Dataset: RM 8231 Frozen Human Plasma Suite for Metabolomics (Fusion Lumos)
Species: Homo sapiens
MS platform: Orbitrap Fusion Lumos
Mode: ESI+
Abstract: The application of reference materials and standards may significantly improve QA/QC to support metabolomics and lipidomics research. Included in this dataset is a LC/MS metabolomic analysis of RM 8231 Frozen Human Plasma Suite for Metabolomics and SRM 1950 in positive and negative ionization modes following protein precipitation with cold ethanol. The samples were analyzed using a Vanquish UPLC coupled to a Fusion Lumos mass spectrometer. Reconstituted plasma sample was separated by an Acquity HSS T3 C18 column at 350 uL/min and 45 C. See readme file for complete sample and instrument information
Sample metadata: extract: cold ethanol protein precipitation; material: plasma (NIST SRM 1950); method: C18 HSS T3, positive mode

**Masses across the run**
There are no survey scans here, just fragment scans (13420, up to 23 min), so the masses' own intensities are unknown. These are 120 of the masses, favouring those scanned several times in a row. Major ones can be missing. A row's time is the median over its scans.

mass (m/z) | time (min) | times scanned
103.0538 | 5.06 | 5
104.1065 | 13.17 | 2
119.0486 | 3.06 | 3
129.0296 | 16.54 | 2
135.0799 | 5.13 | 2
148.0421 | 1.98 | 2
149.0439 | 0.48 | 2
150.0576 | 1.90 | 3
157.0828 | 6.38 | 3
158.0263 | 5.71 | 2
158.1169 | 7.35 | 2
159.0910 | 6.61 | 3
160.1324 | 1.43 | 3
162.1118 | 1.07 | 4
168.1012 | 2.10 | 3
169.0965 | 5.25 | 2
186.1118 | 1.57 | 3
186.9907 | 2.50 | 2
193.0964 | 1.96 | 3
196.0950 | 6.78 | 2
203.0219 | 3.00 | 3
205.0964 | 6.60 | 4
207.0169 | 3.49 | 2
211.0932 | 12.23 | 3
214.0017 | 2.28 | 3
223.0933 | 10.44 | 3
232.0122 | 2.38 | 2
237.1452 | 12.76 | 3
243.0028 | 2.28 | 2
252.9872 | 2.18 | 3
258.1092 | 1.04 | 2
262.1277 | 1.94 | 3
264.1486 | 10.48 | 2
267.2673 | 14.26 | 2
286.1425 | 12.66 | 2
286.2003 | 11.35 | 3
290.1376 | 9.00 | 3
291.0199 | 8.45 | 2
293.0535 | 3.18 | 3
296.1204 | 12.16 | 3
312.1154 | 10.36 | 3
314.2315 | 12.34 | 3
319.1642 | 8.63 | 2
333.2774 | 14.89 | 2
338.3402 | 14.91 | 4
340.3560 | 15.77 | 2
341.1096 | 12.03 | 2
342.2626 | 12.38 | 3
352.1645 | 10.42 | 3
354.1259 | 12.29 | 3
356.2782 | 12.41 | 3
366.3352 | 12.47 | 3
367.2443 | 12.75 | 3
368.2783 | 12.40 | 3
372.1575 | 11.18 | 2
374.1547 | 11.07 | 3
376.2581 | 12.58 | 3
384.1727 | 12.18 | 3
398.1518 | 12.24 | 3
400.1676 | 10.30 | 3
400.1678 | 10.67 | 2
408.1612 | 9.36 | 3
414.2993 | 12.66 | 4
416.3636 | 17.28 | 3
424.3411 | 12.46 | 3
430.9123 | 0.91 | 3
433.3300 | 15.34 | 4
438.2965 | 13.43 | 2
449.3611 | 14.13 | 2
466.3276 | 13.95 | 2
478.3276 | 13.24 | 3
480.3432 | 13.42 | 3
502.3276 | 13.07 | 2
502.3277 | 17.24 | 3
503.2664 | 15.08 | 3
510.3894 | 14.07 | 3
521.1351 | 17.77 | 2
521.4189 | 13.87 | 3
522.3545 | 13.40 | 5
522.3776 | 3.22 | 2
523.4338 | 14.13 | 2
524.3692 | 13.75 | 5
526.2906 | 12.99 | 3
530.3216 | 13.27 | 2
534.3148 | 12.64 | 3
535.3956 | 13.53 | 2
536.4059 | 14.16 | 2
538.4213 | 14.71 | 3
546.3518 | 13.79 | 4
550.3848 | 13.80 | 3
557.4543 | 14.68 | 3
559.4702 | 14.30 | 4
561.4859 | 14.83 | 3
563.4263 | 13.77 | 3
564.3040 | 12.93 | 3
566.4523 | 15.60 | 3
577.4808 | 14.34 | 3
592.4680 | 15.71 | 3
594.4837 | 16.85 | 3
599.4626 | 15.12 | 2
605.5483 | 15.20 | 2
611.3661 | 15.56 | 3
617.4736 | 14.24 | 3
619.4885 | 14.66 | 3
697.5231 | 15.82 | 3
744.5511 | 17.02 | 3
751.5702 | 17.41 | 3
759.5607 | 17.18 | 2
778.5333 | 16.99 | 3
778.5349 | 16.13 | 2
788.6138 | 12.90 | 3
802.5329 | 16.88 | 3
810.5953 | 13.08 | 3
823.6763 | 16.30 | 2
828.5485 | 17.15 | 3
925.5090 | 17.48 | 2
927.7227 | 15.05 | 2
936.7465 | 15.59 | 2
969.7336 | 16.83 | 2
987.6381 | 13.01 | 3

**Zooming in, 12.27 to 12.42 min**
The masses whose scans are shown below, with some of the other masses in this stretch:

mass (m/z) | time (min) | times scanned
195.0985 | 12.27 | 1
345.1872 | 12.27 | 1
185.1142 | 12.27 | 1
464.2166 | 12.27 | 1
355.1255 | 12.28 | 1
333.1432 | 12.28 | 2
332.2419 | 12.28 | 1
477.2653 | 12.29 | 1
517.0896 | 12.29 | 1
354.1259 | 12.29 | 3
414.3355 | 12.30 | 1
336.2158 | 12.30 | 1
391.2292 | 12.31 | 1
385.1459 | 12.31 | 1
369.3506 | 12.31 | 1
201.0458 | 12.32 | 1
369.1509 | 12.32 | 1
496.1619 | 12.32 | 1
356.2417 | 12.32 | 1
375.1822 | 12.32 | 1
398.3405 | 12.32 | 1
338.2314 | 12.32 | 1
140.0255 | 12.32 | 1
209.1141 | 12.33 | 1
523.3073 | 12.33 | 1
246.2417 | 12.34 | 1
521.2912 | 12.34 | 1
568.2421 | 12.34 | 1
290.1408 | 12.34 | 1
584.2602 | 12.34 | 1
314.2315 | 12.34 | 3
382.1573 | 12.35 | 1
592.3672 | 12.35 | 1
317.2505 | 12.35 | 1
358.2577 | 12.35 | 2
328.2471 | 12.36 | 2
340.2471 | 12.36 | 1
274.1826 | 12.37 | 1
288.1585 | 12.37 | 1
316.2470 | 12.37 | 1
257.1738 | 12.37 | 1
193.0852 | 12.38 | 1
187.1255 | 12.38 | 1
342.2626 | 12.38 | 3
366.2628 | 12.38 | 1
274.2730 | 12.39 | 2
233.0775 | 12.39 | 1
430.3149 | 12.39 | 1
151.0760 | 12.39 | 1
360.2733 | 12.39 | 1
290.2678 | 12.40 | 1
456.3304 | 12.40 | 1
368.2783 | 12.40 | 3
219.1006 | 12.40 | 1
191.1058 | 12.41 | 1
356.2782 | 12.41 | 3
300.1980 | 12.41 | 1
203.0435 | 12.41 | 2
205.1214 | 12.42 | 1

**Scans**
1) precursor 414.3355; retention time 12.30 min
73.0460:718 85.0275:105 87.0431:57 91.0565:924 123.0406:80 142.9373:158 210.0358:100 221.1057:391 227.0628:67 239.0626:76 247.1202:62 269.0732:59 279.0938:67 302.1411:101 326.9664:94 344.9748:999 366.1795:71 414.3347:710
Small ions: 87.0431 C4H7O2+, 85.0275 C4H5O2+.

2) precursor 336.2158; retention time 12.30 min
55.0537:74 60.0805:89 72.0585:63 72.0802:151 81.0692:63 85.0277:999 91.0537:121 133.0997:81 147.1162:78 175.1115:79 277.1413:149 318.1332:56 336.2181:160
Composition C19H30NO4+; not identified further. (p = 1.00).
Peak assignments: m/z 55.0537 C4H7+ | m/z 60.0805 C3H10N+ | m/z 72.0802 C4H10N+ | m/z 81.0692 C6H9+ | m/z 85.0277 C4H5O2+ | m/z 91.0537 C7H7+ | m/z 133.0997 C10H13+ | m/z 147.1162 C11H15+ (C8H15NO4 lost) | m/z 175.1115 C12H15O+ (C7H15NO3 lost) | m/z 277.1413 C16H21O4+ (C3H9N lost) | m/z 336.2181 C19H30NO4+ precursor

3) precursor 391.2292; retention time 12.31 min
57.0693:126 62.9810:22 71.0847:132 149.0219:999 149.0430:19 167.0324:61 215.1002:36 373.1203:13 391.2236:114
Small ions: 71.0847 C5H11+, 57.0693 C4H9+. Ranked ion formulas (unconfirmed): C17H36NaO8+, score 0.25.

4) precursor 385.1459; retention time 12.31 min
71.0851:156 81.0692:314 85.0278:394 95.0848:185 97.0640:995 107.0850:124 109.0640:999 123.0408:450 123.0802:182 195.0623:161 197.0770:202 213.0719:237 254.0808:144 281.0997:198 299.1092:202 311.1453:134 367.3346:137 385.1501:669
Tentative composition C16H26NaO9+. (p = 0.63).
Peak assignments: m/z 71.0851 C5H11+ | m/z 81.0692 C6H9+ | m/z 85.0278 C4H5O2+ | m/z 95.0848 C7H11+ | m/z 97.0640 C6H9O+ | m/z 107.0850 C8H11+ | m/z 109.0640 C7H9O+ | m/z 123.0408 C5H8NaO2+ | m/z 123.0802 C8H11O+ | m/z 195.0623 C8H12NaO4+ (C8H14O5 lost) | m/z 197.0770 C8H14NaO4+ (C8H12O5 lost) | m/z 213.0719 C8H14NaO5+ (C8H12O4 lost) | m/z 281.0997 C14H17O6+ | m/z 299.1092 C12H20NaO7+ (C4H6O2 lost) | m/z 311.1453 C14H24NaO6+ (C2H2O3 lost)

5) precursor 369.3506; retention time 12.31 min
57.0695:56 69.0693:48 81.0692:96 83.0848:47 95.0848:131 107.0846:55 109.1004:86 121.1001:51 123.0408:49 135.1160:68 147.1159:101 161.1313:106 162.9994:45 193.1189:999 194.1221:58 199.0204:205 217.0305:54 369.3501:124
Likely formula C27H48O2 ([M+H-2H2O]+, ion C27H45+). Much of the strong signal is not assigned to this ion.

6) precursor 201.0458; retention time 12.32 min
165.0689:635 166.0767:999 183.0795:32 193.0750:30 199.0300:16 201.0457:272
[M+H-H2O]+ of C13H11ClO; best candidate, uncertain: 4-Chlorobenzhydrol, OC(c1ccccc1)c1ccc(Cl)cc1. (p = 0.56).
Peak assignments: m/z 165.0689 C13H9+ (HCl lost) | m/z 166.0767 C13H10+• | m/z 201.0457 C13H10Cl+ precursor
Candidates for C13H11ClO [M+H-H2O]+, with the chance of each: 4-Chlorobenzhydrol, OC(c1ccccc1)c1ccc(Cl)cc1 56% | not listed 44%

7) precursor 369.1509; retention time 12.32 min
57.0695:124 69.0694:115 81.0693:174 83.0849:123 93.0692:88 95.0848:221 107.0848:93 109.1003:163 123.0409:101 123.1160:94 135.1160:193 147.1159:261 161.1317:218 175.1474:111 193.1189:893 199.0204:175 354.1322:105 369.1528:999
Precursor loses C6H8O6 to 193.1189. Small ions: 161.1317 C12H17+, 147.1159 C11H15+, 135.1160 C10H15+, 123.1160 C9H15+, 109.1003 C8H13+, 107.0848 C8H11+, 95.0848 C7H11+, 93.0692 C7H9+, 83.0849 C6H11+, 81.0693 C6H9+, 69.0694 C5H9+, 57.0695 C4H9+. Ranked ion formulas (unconfirmed): C16H26NaO8+, score 0.27.

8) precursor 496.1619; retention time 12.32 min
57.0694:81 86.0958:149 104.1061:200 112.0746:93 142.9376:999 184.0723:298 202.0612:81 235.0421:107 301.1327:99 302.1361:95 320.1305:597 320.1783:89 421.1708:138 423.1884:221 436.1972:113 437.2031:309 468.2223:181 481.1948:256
Precursor loses C6H8O6 to 320.1305. Small ions: 112.0746 C6H10NO+, 104.1061 C5H14NO+, 86.0958 C5H12N+, 57.0694 C4H9+.

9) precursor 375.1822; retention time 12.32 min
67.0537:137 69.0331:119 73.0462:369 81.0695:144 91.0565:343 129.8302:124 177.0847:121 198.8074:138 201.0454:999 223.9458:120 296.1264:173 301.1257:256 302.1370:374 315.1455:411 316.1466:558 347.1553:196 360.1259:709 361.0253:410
[M+H]+ of C21H27ClN2O2, probably Hydroxyzine, OCCOCCN1CCN(C(c2ccccc2)c2ccc(Cl)cc2)CC1.

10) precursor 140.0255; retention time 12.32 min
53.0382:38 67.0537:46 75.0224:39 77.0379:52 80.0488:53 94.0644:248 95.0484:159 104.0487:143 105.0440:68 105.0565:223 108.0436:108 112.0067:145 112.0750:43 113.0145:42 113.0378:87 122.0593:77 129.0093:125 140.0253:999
Composition C7H7ClN+; not identified further. Possibly formed in the source.

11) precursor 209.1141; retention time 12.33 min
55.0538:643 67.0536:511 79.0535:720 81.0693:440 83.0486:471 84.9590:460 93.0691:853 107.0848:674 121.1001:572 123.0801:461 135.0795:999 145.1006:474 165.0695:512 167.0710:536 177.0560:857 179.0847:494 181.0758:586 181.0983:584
Tentative composition C10H18NaO3+. Another ion of the same compound would help confirm this. (p = 0.68).
Peak assignments: m/z 55.0538 C4H7+ (C6H11NaO3 lost) | m/z 67.0536 C5H7+ (C5H11NaO3 lost) | m/z 79.0535 C6H7+ | m/z 81.0693 C6H9+ (C4H9NaO3 lost) | m/z 83.0486 C5H7O+ (C5H11NaO2 lost) | m/z 93.0691 C7H9+ | m/z 107.0848 C8H11+ | m/z 121.1001 C9H13+ | m/z 123.0801 C8H11O+ | m/z 135.0795 C9H11O+

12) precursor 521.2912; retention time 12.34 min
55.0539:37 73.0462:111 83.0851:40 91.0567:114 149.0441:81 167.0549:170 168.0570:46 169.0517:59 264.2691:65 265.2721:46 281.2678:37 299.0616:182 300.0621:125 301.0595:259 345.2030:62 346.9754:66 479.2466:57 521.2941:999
Small ions: 167.0549 C6H7N4O2+, 83.0851 C6H11+, 55.0539 C4H7+.

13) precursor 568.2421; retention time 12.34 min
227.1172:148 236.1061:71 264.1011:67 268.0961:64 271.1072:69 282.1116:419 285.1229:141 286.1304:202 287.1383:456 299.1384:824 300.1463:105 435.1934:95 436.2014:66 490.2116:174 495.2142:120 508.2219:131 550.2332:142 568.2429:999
Likely formula C33H33N3O6 ([M+H]+, ion C33H34N3O6+).

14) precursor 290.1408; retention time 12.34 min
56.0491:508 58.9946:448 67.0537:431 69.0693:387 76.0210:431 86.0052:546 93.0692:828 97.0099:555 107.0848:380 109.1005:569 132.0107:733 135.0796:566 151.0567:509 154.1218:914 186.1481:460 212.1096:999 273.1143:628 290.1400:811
Likely formula C13H23NO4S ([M+H]+, ion C13H24NO4S+). (p = 0.99).
Peak assignments: m/z 56.0491 C3H6N+ | m/z 58.9946 C2H3S+ | m/z 67.0537 C5H7+ | m/z 69.0693 C5H9+ | m/z 76.0210 C2H6NS+ | m/z 86.0052 C3H4NS+ | m/z 93.0692 C7H9+ (C6H15NO4S lost) | m/z 97.0099 C5H5S+ (C8H19NO4 lost) | m/z 107.0848 C8H11+ (C5H13NO4S lost) | m/z 109.1005 C8H13+ (C5H11NO4S lost) | m/z 132.0107 C4H6NO2S+ (C9H18O2 lost) | m/z 135.0796 C9H11O+ | m/z 151.0567 C9H11S+ | m/z 154.1218 C9H16NO+ (C4H8O3S lost) | m/z 186.1481 C10H20NO2+ (C3H4O2S lost) | m/z 212.1096 C11H18NOS+ (C2H6O3 lost) | m/z 273.1143 C13H21O4S+ (NH3 lost) | m/z 290.1400 C13H24NO4S+ precursor
Candidates for C13H23NO4S [M+H]+, with the chance of each: COC(=O)CCCCCCCC1NC(C(=O)O)CS1 (in silico) 19% | not listed 81%

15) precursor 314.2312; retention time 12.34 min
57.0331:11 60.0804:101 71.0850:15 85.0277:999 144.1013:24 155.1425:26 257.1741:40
Composition C17H32NO4+; not identified further. (p = 1.00). Likely class: Fatty Acyls.
Peak assignments: m/z 60.0804 C3H10N+ | m/z 85.0277 C4H5O2+

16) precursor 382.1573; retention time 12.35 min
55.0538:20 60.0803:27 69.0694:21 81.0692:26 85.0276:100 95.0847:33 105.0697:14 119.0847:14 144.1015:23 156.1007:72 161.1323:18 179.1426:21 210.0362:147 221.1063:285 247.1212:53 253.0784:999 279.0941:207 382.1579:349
Likely formula C21H23N3O2S ([M+H]+, ion C21H24N3O2S+). (p = 0.95).
Peak assignments: m/z 85.0276 C4H5O2+ | m/z 156.1007 C8H14NO2+ | m/z 210.0362 C13H8NS+ (C8H16N2O2 lost) | m/z 221.1063 C15H13N2+ (C6H11NO2S lost) | m/z 247.1212 C17H15N2+ (C4H9NO2S lost) | m/z 253.0784 C15H13N2S+ (C6H11NO2 lost) | m/z 279.0941 C17H15N2S+ (C4H9NO2 lost) | m/z 382.1579 C21H24N3O2S+ precursor

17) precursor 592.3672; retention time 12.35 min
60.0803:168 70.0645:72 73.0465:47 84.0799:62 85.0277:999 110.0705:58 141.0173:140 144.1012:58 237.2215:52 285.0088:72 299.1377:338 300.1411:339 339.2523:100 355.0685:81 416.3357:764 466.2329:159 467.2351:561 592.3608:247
Likely formula C29H53NO11 ([M+H]+, ion C29H54NO11+). A better scan would help confirm this. (p = 0.78).
Peak assignments: m/z 60.0803 C3H10N+ | m/z 70.0645 C4H8N+ | m/z 84.0799 C5H10N+ | m/z 85.0277 C4H5O2+ | m/z 141.0173 C6H5O4+ | m/z 144.1012 C7H14NO2+ | m/z 300.1411 C14H22NO6+ | m/z 416.3357 C23H46NO5+ (C6H8O6 lost) | m/z 592.3608 C29H54NO11+ precursor
Candidates for C29H53NO11 [M+H]+, with the chance of each: C[N+](C)(C)CC(CC(=O)[O-])OC(=O)CCCCCCCCCCCCCCCOC1OC(C(=O)O)C(O)C(O)C1O (in silico) 12% | not listed 88%

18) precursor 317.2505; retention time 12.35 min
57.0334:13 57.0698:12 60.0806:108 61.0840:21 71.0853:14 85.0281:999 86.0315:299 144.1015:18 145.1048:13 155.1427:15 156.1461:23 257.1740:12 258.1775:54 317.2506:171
Composition C17H34NO4+; not identified further. The selected precursor is its M+1 isotope peak. (p = 0.94)

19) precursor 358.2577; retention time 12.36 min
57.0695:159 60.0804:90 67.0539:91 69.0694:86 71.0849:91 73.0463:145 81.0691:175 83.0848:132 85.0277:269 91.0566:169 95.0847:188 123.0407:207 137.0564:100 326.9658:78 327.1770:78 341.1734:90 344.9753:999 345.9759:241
Composition C19H36NO5+; not identified further. A better scan would help confirm this. Much of the strong signal is not assigned to this ion.

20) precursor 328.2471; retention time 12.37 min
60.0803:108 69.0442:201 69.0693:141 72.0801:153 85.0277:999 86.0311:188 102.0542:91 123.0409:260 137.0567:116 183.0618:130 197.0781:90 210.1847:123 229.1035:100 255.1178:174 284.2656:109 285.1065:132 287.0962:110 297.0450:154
Tentatively the lipid CAR 11:1 (C18H33NO4, [M+H]+). Much of the strong signal is not assigned to this ion.

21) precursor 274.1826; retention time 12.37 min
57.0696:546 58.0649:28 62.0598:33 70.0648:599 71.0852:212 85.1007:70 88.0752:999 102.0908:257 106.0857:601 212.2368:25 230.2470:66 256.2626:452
Formula only (level 4): C14H27NO2S, [M+H]+.
Peak assignments: m/z 57.0696 C4H9+ | m/z 70.0648 C4H8N+ | m/z 71.0852 C5H11+ | m/z 85.1007 C6H13+ (C8H15NO2S lost) | m/z 88.0752 C4H10NO+ (C10H18OS lost) | m/z 102.0908 C5H12NO+ (C9H16OS lost) | m/z 106.0857 C4H12NO2+ (C10H16S lost)

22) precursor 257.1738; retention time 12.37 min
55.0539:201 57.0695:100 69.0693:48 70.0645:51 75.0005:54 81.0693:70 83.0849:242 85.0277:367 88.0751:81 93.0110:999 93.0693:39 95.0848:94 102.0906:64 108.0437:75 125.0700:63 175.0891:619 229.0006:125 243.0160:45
Small ions: 95.0848 C7H11+, 85.0277 C4H5O2+, 83.0849 C6H11+, 81.0693 C6H9+, 70.0645 C4H8N+, 57.0695 C4H9+, 55.0539 C4H7+.

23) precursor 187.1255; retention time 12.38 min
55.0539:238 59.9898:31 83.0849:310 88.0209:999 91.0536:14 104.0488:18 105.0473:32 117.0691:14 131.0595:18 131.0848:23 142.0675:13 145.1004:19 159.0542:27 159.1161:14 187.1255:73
[M+H]+ of C9H18N2S, probably 3-cyclohexyl-1,1-dimethylthiourea, CN(C)C(=S)NC1CCCCC1. (p = 0.76).
Peak assignments: m/z 55.0539 C4H7+ (C5H12N2S lost) | m/z 83.0849 C6H11+ from *C1CCCCC1 | m/z 88.0209 C3H6NS+ (C6H13N lost) | m/z 187.1255 C9H19N2S+ precursor
Candidates for C9H18N2S [M+H]+, with the chance of each: 3-cyclohexyl-1,1-dimethylthiourea, CN(C)C(=S)NC1CCCCC1 76% | not listed 24%

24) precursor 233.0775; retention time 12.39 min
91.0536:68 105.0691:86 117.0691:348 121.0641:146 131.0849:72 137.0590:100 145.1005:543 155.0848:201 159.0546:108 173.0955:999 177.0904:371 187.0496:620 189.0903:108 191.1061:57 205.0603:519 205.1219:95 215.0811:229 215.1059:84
Tentative composition C11H14NaO4+. Another ion of the same compound would help confirm this.

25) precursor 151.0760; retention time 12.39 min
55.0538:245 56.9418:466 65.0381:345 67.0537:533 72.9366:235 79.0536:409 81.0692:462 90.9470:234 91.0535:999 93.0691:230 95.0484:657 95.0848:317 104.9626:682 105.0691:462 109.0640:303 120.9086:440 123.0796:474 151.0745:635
Precursor loses CO to 123.0796, C2H2O to 109.0640. Small ions: 123.0796 C8H11O+, 109.0640 C7H9O+, 105.0691 C8H9+, 95.0848 C7H11+, 95.0484 C6H7O+, 93.0691 C7H9+, 91.0535 C7H7+, 81.0692 C6H9+, 79.0536 C6H7+, 67.0537 C5H7+, 65.0381 C5H5+, 55.0538 C4H7+.

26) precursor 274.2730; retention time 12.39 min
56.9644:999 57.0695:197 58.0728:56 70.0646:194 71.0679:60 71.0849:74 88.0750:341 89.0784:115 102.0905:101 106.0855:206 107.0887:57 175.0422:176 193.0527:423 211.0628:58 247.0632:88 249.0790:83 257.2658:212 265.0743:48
Tentative composition C16H36NO2+. Much of the strong signal is not assigned to this ion.

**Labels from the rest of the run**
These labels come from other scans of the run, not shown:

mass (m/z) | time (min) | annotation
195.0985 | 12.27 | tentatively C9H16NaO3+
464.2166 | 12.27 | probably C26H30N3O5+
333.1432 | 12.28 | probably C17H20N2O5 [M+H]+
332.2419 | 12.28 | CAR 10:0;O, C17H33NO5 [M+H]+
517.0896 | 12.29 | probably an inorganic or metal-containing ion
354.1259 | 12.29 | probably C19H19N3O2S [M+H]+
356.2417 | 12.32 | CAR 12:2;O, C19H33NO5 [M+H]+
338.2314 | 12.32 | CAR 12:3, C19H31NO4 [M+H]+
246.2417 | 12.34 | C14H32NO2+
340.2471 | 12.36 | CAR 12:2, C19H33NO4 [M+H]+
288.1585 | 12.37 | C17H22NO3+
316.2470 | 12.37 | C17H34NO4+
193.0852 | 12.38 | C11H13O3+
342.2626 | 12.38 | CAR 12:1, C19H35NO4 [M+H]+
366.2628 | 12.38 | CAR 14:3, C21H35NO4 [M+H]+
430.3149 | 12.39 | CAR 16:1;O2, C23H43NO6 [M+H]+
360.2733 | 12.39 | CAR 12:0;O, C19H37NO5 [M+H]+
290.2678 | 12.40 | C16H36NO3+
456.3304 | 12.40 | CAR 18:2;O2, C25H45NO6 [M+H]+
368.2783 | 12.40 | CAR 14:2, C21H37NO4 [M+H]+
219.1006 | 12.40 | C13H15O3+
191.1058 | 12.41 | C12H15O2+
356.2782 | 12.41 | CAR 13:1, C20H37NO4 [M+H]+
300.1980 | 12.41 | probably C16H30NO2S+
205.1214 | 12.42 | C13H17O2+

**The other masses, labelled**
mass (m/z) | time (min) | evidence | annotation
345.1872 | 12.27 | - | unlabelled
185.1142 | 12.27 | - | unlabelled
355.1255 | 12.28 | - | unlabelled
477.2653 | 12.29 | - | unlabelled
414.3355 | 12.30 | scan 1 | unlabelled
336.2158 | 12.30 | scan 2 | C19H30NO4+
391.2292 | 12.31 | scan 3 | unlabelled
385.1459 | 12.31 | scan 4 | tentatively C16H26NaO9+
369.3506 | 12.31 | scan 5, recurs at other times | probably C27H48O2 [M+H-2H2O]+ (the spectrum may be mixed) (perhaps background, or a peak's tail)
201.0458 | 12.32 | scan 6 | tentatively 4-Chlorobenzhydrol, C13H11ClO [M+H-H2O]+
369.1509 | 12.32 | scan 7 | unlabelled
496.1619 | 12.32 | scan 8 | unlabelled
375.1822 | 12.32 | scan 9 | likely Hydroxyzine, C21H27ClN2O2 [M+H]+
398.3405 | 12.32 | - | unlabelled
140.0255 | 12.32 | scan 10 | probably C7H7ClN+
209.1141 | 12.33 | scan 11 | tentatively C10H18NaO3+
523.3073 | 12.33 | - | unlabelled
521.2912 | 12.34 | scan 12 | unlabelled
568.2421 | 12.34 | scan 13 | probably C33H33N3O6 [M+H]+
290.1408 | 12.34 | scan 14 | probably C13H23NO4S [M+H]+
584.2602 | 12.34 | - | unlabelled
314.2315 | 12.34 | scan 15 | C17H32NO4+
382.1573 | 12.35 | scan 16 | probably C21H23N3O2S [M+H]+
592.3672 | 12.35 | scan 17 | probably C29H53NO11 [M+H]+
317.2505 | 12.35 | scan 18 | perhaps an isotope peak of C17H34NO4+
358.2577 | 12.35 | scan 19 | probably C19H36NO5+ (the spectrum may be mixed)
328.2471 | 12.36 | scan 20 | tentatively CAR 11:1, C18H33NO4 [M+H]+ (the spectrum may be mixed)
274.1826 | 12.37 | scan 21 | probably C14H27NO2S [M+H]+
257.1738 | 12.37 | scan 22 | unlabelled
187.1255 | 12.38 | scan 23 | likely 3-cyclohexyl-1,1-dimethylthiourea, C9H18N2S [M+H]+
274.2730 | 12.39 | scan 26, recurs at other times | tentatively C16H36NO2+ (the spectrum may be mixed) (perhaps background, or a peak's tail)
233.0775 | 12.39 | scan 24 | tentatively C11H14NaO4+
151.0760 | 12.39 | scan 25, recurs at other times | unlabelled (perhaps background, or a peak's tail)
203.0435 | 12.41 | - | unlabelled